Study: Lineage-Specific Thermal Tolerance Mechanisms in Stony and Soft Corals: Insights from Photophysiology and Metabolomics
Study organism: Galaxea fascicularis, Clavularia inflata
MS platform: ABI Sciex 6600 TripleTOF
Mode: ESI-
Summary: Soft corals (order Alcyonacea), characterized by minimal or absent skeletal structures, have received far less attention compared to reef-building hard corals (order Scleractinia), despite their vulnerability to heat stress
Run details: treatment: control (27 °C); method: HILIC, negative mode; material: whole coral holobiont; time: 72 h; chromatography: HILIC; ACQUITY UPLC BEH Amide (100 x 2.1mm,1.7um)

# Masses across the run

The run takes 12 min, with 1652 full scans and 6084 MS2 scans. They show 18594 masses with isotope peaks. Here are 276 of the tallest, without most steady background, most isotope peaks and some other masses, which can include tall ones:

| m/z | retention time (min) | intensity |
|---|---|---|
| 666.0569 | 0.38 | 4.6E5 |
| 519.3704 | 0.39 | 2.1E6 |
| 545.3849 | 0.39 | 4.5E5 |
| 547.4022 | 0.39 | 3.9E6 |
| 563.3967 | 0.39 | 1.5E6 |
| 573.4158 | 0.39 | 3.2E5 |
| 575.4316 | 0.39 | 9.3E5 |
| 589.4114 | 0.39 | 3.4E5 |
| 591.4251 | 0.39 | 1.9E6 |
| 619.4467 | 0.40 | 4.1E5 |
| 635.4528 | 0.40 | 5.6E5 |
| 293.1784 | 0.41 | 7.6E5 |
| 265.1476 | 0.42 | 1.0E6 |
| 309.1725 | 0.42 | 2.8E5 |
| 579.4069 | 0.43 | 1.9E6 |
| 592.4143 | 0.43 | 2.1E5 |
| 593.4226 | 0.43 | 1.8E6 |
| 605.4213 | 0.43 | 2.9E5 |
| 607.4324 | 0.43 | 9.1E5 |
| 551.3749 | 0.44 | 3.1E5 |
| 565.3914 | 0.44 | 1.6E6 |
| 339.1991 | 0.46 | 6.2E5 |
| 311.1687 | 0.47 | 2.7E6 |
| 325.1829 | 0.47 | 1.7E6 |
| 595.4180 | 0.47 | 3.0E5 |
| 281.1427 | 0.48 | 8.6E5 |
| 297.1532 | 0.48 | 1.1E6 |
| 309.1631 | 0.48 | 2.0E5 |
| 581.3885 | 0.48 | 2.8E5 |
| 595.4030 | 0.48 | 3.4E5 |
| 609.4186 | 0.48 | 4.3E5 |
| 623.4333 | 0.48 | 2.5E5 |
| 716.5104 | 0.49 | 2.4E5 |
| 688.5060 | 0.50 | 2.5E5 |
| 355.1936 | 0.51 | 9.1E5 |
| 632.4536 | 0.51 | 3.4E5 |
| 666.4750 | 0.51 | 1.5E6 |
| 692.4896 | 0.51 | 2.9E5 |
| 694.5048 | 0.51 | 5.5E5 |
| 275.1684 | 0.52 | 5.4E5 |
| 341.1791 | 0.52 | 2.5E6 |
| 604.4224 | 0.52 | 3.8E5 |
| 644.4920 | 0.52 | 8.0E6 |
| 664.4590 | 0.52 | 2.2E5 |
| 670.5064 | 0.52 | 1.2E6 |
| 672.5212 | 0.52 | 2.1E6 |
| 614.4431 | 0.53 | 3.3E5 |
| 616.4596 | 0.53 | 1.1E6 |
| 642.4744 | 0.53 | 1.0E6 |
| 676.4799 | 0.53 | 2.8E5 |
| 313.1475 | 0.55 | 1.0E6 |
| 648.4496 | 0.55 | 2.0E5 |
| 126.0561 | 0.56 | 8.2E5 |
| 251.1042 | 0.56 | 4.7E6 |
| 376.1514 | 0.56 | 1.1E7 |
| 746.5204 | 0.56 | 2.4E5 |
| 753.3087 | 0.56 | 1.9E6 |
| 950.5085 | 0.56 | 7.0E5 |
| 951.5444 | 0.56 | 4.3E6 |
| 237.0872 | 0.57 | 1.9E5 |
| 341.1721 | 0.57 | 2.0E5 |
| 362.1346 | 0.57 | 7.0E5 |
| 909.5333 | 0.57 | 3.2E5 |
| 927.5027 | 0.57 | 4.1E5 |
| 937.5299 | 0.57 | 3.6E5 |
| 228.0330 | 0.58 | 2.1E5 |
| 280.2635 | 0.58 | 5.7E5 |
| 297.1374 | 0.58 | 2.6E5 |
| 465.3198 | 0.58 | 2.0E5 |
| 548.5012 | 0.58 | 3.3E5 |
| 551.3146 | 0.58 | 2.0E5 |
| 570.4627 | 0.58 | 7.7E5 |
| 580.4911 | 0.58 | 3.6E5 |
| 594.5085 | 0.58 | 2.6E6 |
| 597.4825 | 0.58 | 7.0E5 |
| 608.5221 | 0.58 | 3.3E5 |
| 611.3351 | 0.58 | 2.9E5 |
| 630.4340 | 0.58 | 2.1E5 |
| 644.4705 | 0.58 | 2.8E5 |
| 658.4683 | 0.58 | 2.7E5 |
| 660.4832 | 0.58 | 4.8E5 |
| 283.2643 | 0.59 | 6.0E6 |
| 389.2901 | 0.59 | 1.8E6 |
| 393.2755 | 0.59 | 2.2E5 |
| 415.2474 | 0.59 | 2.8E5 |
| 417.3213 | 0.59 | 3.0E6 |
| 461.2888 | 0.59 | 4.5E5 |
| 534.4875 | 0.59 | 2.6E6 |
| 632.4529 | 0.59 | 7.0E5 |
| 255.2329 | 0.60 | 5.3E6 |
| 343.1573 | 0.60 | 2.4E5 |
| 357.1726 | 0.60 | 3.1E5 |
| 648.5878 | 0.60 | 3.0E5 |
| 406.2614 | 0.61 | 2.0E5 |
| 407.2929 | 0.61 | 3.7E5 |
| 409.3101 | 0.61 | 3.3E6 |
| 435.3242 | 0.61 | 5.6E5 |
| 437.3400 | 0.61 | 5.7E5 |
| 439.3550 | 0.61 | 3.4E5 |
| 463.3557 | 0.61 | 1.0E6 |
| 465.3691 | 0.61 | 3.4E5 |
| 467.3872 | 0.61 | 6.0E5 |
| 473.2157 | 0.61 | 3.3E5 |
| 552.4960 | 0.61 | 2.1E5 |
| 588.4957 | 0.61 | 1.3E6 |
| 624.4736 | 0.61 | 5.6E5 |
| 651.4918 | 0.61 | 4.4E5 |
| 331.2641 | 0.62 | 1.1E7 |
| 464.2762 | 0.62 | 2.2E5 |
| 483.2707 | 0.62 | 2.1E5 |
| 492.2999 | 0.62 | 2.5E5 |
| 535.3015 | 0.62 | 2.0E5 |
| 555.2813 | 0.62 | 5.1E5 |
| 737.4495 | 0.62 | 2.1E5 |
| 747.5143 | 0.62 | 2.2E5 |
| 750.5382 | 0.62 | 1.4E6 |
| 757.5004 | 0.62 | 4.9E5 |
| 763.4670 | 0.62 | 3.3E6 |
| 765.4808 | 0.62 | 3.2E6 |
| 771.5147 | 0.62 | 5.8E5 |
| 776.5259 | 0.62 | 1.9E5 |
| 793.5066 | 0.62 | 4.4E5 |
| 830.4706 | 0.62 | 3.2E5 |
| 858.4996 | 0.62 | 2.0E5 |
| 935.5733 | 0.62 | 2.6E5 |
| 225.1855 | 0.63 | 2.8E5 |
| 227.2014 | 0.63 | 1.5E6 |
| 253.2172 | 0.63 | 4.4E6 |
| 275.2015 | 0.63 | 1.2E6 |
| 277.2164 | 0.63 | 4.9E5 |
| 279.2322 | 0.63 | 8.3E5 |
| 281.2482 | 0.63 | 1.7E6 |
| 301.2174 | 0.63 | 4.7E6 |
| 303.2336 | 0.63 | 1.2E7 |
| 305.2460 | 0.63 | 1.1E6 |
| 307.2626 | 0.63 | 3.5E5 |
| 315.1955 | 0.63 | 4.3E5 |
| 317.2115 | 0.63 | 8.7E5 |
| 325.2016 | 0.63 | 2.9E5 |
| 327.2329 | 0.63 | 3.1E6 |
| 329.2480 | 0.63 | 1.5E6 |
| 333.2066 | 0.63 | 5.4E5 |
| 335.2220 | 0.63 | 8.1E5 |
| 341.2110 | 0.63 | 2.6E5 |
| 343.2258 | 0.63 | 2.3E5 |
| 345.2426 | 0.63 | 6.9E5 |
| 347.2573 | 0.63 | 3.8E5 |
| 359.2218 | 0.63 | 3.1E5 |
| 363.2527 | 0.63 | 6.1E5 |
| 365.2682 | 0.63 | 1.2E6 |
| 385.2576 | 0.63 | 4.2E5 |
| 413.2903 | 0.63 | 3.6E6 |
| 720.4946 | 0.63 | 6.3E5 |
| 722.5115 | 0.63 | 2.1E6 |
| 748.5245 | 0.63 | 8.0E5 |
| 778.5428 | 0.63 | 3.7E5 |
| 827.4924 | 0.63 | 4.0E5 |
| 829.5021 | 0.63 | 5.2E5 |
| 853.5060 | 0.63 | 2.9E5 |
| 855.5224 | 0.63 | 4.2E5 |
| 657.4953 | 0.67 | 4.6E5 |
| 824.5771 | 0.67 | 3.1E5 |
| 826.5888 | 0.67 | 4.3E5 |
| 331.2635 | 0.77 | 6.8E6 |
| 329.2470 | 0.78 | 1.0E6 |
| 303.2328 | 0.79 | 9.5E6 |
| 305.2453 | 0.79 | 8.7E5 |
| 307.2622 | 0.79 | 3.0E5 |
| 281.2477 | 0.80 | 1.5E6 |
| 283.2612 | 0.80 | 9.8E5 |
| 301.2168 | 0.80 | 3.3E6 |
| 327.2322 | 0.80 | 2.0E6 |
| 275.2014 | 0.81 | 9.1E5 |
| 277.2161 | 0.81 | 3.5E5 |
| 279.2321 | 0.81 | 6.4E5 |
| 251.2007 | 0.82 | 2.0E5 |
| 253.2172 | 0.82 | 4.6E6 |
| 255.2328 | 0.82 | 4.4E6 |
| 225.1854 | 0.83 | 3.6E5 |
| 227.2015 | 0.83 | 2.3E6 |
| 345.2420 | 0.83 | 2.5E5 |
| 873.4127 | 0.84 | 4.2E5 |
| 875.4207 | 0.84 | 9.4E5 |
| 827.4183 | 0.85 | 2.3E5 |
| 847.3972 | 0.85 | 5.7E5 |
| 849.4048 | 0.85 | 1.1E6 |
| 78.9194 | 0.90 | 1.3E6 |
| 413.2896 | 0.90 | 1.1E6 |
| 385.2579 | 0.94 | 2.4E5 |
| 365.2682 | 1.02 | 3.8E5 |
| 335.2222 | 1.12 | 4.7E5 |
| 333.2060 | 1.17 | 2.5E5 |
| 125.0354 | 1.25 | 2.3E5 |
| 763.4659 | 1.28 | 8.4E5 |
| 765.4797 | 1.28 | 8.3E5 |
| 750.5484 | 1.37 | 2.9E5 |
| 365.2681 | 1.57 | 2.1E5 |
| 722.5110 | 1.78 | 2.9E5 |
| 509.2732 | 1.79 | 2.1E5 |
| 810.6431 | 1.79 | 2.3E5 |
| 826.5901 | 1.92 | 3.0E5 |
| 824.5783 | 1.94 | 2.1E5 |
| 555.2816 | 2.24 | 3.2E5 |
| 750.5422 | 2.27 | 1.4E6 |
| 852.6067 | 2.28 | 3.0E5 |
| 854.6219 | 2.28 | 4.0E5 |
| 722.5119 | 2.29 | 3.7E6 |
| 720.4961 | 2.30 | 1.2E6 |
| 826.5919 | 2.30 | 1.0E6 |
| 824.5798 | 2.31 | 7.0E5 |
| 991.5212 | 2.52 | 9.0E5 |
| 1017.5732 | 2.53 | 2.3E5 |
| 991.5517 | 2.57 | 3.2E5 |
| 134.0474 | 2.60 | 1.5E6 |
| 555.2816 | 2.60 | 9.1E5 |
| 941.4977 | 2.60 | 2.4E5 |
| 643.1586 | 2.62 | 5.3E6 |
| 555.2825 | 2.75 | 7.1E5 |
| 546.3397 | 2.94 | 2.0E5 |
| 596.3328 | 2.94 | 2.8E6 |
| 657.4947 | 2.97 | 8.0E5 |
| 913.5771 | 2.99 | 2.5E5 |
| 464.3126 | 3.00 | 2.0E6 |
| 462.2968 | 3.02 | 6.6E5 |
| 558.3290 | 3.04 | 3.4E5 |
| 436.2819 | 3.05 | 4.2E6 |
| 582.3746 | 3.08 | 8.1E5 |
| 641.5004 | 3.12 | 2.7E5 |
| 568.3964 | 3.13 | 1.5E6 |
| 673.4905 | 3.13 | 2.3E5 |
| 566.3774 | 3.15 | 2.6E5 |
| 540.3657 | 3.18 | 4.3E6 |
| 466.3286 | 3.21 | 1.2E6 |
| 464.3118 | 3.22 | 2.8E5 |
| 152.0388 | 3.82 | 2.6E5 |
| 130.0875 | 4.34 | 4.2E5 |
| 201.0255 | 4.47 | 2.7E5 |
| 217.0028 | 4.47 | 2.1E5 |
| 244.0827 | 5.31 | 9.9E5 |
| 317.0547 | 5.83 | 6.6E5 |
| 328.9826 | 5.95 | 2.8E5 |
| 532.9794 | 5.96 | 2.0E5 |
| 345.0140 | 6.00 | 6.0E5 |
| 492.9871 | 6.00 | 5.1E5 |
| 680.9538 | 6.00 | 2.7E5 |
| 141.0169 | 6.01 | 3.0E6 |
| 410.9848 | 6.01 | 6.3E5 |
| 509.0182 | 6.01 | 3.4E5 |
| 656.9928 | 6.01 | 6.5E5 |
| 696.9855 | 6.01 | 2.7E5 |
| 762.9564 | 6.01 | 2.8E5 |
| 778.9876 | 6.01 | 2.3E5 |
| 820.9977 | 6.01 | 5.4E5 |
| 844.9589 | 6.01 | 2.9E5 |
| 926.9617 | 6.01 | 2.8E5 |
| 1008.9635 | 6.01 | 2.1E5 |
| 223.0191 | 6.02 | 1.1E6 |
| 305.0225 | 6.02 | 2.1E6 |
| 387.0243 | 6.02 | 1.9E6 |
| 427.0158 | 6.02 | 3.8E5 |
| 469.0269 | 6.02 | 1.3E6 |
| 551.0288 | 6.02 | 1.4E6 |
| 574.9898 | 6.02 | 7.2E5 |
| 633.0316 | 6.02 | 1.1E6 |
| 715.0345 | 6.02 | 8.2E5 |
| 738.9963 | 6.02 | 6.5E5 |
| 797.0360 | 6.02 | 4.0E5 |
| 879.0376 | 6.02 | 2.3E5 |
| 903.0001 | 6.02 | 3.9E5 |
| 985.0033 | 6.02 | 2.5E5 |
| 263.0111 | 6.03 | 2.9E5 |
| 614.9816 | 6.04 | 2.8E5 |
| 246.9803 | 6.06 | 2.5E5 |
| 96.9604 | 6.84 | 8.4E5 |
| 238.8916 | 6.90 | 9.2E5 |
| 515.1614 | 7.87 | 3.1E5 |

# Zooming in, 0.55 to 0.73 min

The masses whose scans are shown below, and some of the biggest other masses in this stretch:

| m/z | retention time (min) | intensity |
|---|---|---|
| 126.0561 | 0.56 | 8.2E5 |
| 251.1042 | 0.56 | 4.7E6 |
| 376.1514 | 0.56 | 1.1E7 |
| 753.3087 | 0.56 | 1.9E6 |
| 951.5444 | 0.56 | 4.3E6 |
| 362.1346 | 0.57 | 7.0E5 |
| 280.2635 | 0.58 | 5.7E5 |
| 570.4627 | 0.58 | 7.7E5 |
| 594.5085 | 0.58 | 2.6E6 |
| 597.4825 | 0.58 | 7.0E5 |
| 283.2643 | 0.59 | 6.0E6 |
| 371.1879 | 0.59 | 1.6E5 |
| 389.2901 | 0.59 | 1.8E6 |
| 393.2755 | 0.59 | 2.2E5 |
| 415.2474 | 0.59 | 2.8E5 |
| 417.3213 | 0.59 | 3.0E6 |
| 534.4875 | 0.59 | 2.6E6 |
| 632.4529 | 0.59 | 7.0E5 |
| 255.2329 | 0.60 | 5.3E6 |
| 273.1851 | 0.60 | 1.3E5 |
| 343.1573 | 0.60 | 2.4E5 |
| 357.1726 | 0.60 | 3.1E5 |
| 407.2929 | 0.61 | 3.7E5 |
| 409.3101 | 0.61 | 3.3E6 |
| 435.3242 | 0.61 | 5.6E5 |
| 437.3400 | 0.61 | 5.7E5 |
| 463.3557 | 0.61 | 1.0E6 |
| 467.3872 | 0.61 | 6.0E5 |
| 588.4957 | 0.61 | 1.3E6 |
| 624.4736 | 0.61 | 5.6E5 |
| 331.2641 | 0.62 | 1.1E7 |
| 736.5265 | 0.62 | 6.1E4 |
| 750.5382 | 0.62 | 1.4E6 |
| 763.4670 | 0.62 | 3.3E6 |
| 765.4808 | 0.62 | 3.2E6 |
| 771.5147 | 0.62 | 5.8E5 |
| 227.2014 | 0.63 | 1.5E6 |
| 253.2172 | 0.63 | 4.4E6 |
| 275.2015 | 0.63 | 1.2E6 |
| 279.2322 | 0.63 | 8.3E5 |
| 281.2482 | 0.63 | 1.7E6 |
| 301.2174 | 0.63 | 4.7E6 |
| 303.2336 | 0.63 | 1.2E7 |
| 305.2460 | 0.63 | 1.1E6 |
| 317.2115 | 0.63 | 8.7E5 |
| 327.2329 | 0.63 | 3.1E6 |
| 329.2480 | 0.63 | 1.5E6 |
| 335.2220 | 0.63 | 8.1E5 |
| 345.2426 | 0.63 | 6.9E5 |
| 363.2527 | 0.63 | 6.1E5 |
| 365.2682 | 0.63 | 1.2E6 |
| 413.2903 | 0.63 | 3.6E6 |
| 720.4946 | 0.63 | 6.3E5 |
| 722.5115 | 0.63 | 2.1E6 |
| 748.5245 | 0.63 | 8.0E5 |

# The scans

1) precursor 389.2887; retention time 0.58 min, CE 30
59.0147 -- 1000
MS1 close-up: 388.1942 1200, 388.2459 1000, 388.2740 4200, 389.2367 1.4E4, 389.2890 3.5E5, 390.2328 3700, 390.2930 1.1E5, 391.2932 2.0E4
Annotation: Tentative composition C21H41O6-. This scan alone may not settle the call. (p = 0.83).
Peak formulas, by exact mass:
  59.0147 C2H3O2-

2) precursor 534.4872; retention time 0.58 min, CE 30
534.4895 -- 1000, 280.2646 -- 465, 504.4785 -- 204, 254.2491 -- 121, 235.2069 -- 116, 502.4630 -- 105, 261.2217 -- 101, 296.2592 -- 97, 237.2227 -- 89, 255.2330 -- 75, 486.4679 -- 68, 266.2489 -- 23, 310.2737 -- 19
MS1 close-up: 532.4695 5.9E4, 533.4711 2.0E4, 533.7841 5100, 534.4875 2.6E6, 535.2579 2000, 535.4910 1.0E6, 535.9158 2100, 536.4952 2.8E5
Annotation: Ion formula C34H64NO3-; adduct and structure open. (p = 1.00). Class: Sphingolipids.
Peak formulas, by exact mass:
  534.4895 precursor
  504.4785 C33H62NO2-
  502.4630 C33H60NO2-
  486.4679 C33H60NO-
  310.2737 C19H36NO2-
  296.2592 C18H34NO2-
  280.2646 C18H34NO-
  266.2489 C17H32NO-
  261.2217 C18H29O-
  255.2330 C16H31O2-
  254.2491 C16H32NO-
  237.2227 C16H29O-
  235.2069 C16H27O-

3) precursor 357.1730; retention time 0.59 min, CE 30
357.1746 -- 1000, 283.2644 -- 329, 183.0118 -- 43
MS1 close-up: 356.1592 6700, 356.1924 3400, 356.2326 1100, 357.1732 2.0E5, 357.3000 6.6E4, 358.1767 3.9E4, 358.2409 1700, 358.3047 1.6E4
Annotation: Tentative composition C18H29O5S-. Another ion of the same compound would help confirm this.

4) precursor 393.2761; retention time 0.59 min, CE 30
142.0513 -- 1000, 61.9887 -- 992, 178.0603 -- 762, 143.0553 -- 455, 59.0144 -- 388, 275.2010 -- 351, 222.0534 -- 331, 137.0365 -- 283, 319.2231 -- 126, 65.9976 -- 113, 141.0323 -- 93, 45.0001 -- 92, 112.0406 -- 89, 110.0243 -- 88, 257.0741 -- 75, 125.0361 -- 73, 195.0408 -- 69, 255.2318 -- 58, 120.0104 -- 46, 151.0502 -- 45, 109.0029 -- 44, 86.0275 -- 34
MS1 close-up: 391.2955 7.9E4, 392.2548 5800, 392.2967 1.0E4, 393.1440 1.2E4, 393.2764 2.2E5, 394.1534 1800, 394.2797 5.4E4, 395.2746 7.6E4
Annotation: Fragments with one fitting formula: 142.0513 C6H8NO3-, 112.0406 C5H6NO2-, 110.0243 C5H4NO2-, 59.0144 C2H3O2-.

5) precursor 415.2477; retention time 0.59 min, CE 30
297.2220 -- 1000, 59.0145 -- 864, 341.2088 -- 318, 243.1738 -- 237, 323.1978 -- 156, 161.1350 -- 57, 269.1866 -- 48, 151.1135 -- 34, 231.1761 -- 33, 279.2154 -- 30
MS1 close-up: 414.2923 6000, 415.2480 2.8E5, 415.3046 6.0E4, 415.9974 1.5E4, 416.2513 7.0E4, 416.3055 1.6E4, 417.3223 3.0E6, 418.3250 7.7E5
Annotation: Ion formula C25H35O5-; adduct and structure open. (p = 0.95).
Peak formulas, by exact mass:
  297.2220 C21H29O-
  243.1738 C17H23O-
  59.0145 C2H3O2-

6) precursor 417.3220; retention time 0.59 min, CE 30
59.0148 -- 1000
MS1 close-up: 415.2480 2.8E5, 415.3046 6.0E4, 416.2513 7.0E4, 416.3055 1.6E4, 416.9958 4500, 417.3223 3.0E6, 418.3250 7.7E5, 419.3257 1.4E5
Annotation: Tentative composition C23H45O6-. This scan alone may not settle the call. (p = 0.88).
Peak formulas, by exact mass:
  59.0148 C2H3O2-

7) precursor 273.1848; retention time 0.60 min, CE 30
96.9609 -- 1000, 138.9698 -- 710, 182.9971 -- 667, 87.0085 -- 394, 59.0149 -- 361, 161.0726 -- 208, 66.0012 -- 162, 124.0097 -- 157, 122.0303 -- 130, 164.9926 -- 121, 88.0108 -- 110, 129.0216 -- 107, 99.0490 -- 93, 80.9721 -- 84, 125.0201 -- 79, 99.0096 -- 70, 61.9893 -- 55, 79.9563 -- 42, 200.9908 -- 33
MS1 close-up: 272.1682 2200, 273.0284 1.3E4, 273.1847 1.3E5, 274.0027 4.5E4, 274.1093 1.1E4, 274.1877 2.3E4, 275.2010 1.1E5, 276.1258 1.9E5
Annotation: Tentative composition C16H26NaO2-. Another ion of the same compound would help confirm this. Much of the strong signal is not assigned to this ion.

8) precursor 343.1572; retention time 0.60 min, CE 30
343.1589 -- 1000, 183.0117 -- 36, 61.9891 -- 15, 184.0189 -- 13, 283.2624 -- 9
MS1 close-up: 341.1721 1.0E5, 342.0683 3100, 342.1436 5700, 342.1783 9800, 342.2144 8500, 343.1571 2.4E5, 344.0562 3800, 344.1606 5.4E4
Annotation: Ion formula C17H27O5S-; adduct and structure open. Another ion of the same compound would help confirm this. (p = 0.93).
Peak formulas, by exact mass:
  343.1589 precursor
  184.0189 C8H8O3S-•
  183.0117 C8H7O3S-

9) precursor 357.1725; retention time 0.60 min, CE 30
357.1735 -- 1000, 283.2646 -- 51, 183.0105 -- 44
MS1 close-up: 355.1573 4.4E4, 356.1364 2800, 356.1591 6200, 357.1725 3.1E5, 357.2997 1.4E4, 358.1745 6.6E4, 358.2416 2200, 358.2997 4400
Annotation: Tentative composition C18H29O5S-. Another ion of the same compound would help confirm this.

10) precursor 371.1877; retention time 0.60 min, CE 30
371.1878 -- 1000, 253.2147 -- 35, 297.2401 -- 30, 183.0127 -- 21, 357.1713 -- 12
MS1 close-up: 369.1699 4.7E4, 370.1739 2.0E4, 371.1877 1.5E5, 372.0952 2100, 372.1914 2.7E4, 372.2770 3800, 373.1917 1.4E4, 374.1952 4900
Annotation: Tentative composition C19H31O5S-. Another ion of the same compound would help confirm this.

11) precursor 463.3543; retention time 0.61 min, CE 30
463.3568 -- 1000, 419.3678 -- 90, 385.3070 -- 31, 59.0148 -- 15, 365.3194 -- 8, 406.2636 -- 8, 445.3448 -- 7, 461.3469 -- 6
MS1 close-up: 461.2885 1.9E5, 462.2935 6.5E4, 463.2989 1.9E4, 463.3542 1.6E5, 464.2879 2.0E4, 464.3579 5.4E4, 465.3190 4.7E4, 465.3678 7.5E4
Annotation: Likely the lipid FA 32:8 (C32H48O2, [M-H]-). This scan alone may not settle the call. (p = 0.76).
Peak formulas, by exact mass:
  463.3568 precursor
  445.3448 C32H45O-
  419.3678 C31H47-
  365.3194 C27H41-
  59.0148 C2H3O2-

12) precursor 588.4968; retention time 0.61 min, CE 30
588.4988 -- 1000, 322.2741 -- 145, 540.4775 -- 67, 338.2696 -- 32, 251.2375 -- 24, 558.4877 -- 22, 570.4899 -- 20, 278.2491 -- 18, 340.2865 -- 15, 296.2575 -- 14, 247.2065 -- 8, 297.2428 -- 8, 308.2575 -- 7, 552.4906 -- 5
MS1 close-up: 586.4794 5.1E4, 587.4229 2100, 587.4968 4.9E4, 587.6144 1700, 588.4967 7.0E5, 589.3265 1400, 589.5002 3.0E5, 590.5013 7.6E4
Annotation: Tentative composition C37H66NO4-. (p = 0.87).
Peak formulas, by exact mass:
  588.4988 precursor
  570.4899 C37H64NO3-
  558.4877 C36H64NO3-
  540.4775 C36H62NO2-
  340.2865 C20H38NO3-
  338.2696 C20H36NO3-
  322.2741 C20H36NO2-
  308.2575 C19H34NO2-
  297.2428 C18H33O3-
  296.2575 C18H34NO2-
  278.2491 C18H32NO-
  251.2375 C17H31O-
  247.2065 C17H27O-

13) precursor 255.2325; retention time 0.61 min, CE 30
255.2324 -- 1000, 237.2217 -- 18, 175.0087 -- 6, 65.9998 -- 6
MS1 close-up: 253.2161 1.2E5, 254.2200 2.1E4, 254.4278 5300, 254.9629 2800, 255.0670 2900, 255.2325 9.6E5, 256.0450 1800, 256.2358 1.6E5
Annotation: Comes out with scan 2, whose fragments include this mass, so it may be a piece broken off in the ion source. Without that clue: Likely formula C16H32O2 ([M-H]-, ion C16H31O2-). (p = 0.75). Class: Fatty Acyls.
Peak formulas, by exact mass:
  255.2324 precursor
  237.2217 C16H29O-

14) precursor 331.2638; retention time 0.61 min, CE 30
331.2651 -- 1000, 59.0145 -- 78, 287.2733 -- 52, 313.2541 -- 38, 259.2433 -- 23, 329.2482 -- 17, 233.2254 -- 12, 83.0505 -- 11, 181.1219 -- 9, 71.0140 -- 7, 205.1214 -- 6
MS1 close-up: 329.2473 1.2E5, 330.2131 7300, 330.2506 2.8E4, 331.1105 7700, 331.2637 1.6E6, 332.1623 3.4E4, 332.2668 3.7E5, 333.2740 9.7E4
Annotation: Ion formula C22H35O2-; adduct and structure open. (p = 1.00).
Peak formulas, by exact mass:
  331.2651 precursor
  313.2541 C22H33O-
  287.2733 C21H35-
  259.2433 C19H31-
  181.1219 C11H17O2-
  83.0505 C5H7O-
  71.0140 C3H3O2-
  59.0145 C2H3O2-

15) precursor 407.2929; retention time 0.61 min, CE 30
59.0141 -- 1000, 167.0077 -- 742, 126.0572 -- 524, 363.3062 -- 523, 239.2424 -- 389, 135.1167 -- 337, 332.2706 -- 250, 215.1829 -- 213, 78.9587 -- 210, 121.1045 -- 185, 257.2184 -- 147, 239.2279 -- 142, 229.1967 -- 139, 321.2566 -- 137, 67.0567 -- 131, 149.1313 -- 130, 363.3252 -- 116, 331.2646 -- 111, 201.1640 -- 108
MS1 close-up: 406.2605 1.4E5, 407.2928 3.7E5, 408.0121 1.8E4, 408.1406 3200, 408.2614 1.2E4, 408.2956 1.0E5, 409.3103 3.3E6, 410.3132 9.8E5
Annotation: A weak lead: FA 28:8, C28H40O2, [M-H]-.

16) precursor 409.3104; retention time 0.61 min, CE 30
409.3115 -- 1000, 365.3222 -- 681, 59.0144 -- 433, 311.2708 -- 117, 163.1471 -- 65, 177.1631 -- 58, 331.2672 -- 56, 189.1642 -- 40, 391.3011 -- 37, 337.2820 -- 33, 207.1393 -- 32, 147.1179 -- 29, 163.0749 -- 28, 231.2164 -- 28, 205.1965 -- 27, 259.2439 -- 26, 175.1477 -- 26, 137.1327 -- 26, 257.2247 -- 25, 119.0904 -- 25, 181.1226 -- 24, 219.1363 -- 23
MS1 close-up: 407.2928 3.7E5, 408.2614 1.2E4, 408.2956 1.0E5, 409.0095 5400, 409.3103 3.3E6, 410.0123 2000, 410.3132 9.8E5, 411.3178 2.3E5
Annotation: A weak lead: FA 28:7, C28H42O2, [M-H]-. (p = 0.52).
Peak formulas, by exact mass:
  409.3115 precursor
  391.3011 C28H39O-
  365.3222 C27H41-
  207.1393 C13H19O2-
  189.1642 C14H21-
  147.1179 C11H15-
  59.0144 C2H3O2-

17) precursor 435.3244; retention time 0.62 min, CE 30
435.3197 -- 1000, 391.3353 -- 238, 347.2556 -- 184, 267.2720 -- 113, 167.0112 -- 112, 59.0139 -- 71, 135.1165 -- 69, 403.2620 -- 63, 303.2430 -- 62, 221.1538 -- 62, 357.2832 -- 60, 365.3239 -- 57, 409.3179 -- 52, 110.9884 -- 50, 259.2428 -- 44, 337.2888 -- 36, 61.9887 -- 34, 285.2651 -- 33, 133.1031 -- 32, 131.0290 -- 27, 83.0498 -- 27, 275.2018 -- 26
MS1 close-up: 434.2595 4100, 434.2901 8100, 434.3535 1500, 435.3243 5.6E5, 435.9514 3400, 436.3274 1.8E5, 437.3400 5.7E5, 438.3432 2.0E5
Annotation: Losses from the precursor: CO2 to 391.3353. Fragments with one fitting formula: 133.1031 C10H13-, 59.0139 C2H3O2-.

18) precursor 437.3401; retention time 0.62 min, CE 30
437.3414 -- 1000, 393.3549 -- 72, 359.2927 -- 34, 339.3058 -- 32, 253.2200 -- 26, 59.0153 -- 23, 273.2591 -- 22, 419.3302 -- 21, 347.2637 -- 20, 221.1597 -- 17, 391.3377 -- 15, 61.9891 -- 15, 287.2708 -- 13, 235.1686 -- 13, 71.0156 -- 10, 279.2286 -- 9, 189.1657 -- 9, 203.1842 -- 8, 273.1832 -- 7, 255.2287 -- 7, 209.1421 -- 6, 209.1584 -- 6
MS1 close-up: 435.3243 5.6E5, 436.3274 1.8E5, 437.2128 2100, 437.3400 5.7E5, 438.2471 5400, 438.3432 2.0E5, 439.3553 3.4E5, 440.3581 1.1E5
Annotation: Tentative composition C30H45O2-. (p = 0.86). Class: Fatty Acyls.
Peak formulas, by exact mass:
  437.3414 precursor
  419.3302 C30H43O-
  393.3549 C29H45-
  391.3377 C29H43-
  359.2927 C24H39O2-
  339.3058 C25H39-
  273.2591 C20H33-
  235.1686 C15H23O2-
  189.1657 C14H21-

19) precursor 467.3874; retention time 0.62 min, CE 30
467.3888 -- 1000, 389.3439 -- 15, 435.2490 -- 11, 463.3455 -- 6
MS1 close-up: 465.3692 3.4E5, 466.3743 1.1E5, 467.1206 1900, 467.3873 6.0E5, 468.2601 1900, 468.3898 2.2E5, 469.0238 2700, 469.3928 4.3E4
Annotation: Tentative composition C32H51O2-.

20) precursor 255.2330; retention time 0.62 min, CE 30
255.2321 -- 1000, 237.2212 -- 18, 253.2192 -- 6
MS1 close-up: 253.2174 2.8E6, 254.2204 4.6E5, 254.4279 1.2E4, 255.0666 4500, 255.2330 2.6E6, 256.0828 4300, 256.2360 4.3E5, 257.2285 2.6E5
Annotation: Appears at about the same time as scan 2, which has this ion among its fragments, so it may be a piece broken off in the ion source. From this scan alone: Tentative composition C16H31O2-. This scan alone may not settle the call. (p = 0.83).
Peak formulas, by exact mass:
  255.2321 precursor
  237.2212 C16H29O-

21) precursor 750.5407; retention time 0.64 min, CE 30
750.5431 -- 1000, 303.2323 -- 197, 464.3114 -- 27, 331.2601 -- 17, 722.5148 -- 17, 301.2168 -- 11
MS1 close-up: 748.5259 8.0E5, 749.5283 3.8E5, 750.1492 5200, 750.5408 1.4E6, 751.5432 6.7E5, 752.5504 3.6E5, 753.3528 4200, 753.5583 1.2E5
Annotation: [M-H]- of PE O-38:5, C43H78NO7P. (p = 0.91).
Peak formulas, by exact mass:
  750.5431 precursor
  722.5148 C41H73NO7P-
  464.3114 C23H47NO6P-
  303.2323 C20H31O2-
  301.2168 C20H29O2-

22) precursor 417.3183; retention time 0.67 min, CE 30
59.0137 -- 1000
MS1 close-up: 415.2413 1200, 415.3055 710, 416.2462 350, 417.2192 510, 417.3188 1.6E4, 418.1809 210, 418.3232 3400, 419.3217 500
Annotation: Tentative composition C23H45O6-. (p = 0.90).
Peak formulas, by exact mass:
  59.0137 C2H3O2-

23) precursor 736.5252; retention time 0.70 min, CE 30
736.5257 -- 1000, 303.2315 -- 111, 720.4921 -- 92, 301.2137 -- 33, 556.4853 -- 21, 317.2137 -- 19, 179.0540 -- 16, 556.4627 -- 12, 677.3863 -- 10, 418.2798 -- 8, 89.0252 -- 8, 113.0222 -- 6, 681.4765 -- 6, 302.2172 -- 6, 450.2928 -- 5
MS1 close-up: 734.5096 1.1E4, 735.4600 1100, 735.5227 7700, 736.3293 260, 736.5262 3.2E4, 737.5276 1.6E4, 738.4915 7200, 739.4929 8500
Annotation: Ion formula C42H75NO7P-; adduct and structure open. This scan alone may not settle the call. (p = 0.94).
Peak formulas, by exact mass:
  736.5257 precursor
  720.4921 C41H71NO7P-
  317.2137 C20H29O3-
  303.2315 C20H31O2-
  89.0252 C3H5O3-

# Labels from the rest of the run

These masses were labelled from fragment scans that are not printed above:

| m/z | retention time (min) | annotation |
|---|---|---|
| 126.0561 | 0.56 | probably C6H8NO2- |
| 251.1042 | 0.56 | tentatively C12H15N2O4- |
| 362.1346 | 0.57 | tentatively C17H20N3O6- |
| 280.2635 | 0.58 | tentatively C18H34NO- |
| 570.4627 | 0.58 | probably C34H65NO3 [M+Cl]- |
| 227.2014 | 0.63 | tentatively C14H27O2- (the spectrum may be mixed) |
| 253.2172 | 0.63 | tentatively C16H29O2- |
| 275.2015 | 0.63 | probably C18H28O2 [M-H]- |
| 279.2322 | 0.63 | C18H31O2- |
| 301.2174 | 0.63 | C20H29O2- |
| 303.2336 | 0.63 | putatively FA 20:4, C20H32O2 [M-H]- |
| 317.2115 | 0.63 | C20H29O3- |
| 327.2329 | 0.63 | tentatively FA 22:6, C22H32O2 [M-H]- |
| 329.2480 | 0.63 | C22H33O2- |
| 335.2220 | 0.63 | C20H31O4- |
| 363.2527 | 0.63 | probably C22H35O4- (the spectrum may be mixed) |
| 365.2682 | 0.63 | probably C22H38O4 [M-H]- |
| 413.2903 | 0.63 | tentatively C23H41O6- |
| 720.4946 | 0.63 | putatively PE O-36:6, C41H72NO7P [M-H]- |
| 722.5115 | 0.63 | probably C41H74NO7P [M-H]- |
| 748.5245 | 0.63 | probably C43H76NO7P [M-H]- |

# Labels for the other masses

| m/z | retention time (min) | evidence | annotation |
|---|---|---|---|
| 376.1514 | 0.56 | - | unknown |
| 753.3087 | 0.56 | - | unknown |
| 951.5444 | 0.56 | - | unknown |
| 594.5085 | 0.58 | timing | probably [M+CH3COO]- of the molecule that gives 570.4627 (C34H65NO3) |
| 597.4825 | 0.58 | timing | probably [M+NO3]- of the molecule that gives 570.4627 (C34H65NO3) |
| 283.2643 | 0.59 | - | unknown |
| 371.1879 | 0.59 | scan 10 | tentatively C19H31O5S- |
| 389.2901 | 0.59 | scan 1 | tentatively C21H41O6- |
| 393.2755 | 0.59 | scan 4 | unknown |
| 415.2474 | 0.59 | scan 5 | C25H35O5- |
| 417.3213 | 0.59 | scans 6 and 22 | tentatively C23H45O6- |
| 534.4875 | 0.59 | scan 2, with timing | probably [M-H]- of the molecule that gives 570.4627 (C34H65NO3) |
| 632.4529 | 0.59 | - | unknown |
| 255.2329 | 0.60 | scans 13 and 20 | probably C16H32O2 [M-H]- |
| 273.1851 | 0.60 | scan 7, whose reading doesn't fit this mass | unknown |
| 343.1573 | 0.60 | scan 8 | probably C17H27O5S- |
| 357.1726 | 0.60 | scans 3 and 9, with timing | C18H29O5S-, probably an in-source fragment of the molecule that gives 371.1879 (tentatively C19H31O5S-) |
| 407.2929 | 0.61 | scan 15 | tentatively FA 28:8, C28H40O2 [M-H]- |
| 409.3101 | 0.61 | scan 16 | tentatively FA 28:7, C28H42O2 [M-H]- |
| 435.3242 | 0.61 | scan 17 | unknown |
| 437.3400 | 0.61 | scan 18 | tentatively C30H45O2- |
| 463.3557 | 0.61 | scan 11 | likely FA 32:8, C32H48O2 [M-H]- |
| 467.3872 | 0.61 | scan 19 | tentatively C32H51O2- |
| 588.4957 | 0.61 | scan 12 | tentatively C37H66NO4- |
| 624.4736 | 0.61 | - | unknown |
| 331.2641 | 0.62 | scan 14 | C22H35O2- |
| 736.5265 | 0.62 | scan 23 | probably C42H75NO7P- |
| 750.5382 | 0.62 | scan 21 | PE O-38:5, C43H78NO7P [M-H]- |
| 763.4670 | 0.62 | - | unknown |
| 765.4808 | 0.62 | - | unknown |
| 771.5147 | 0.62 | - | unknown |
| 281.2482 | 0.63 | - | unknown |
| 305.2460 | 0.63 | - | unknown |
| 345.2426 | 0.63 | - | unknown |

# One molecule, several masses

- At 0.58 min, 4 masses probably come from one molecule, C34H65NO3: 570.4627 [M+Cl]-, 534.4875 [M-H]-, 594.5085 [M+CH3COO]- and 597.4825 [M+NO3]-.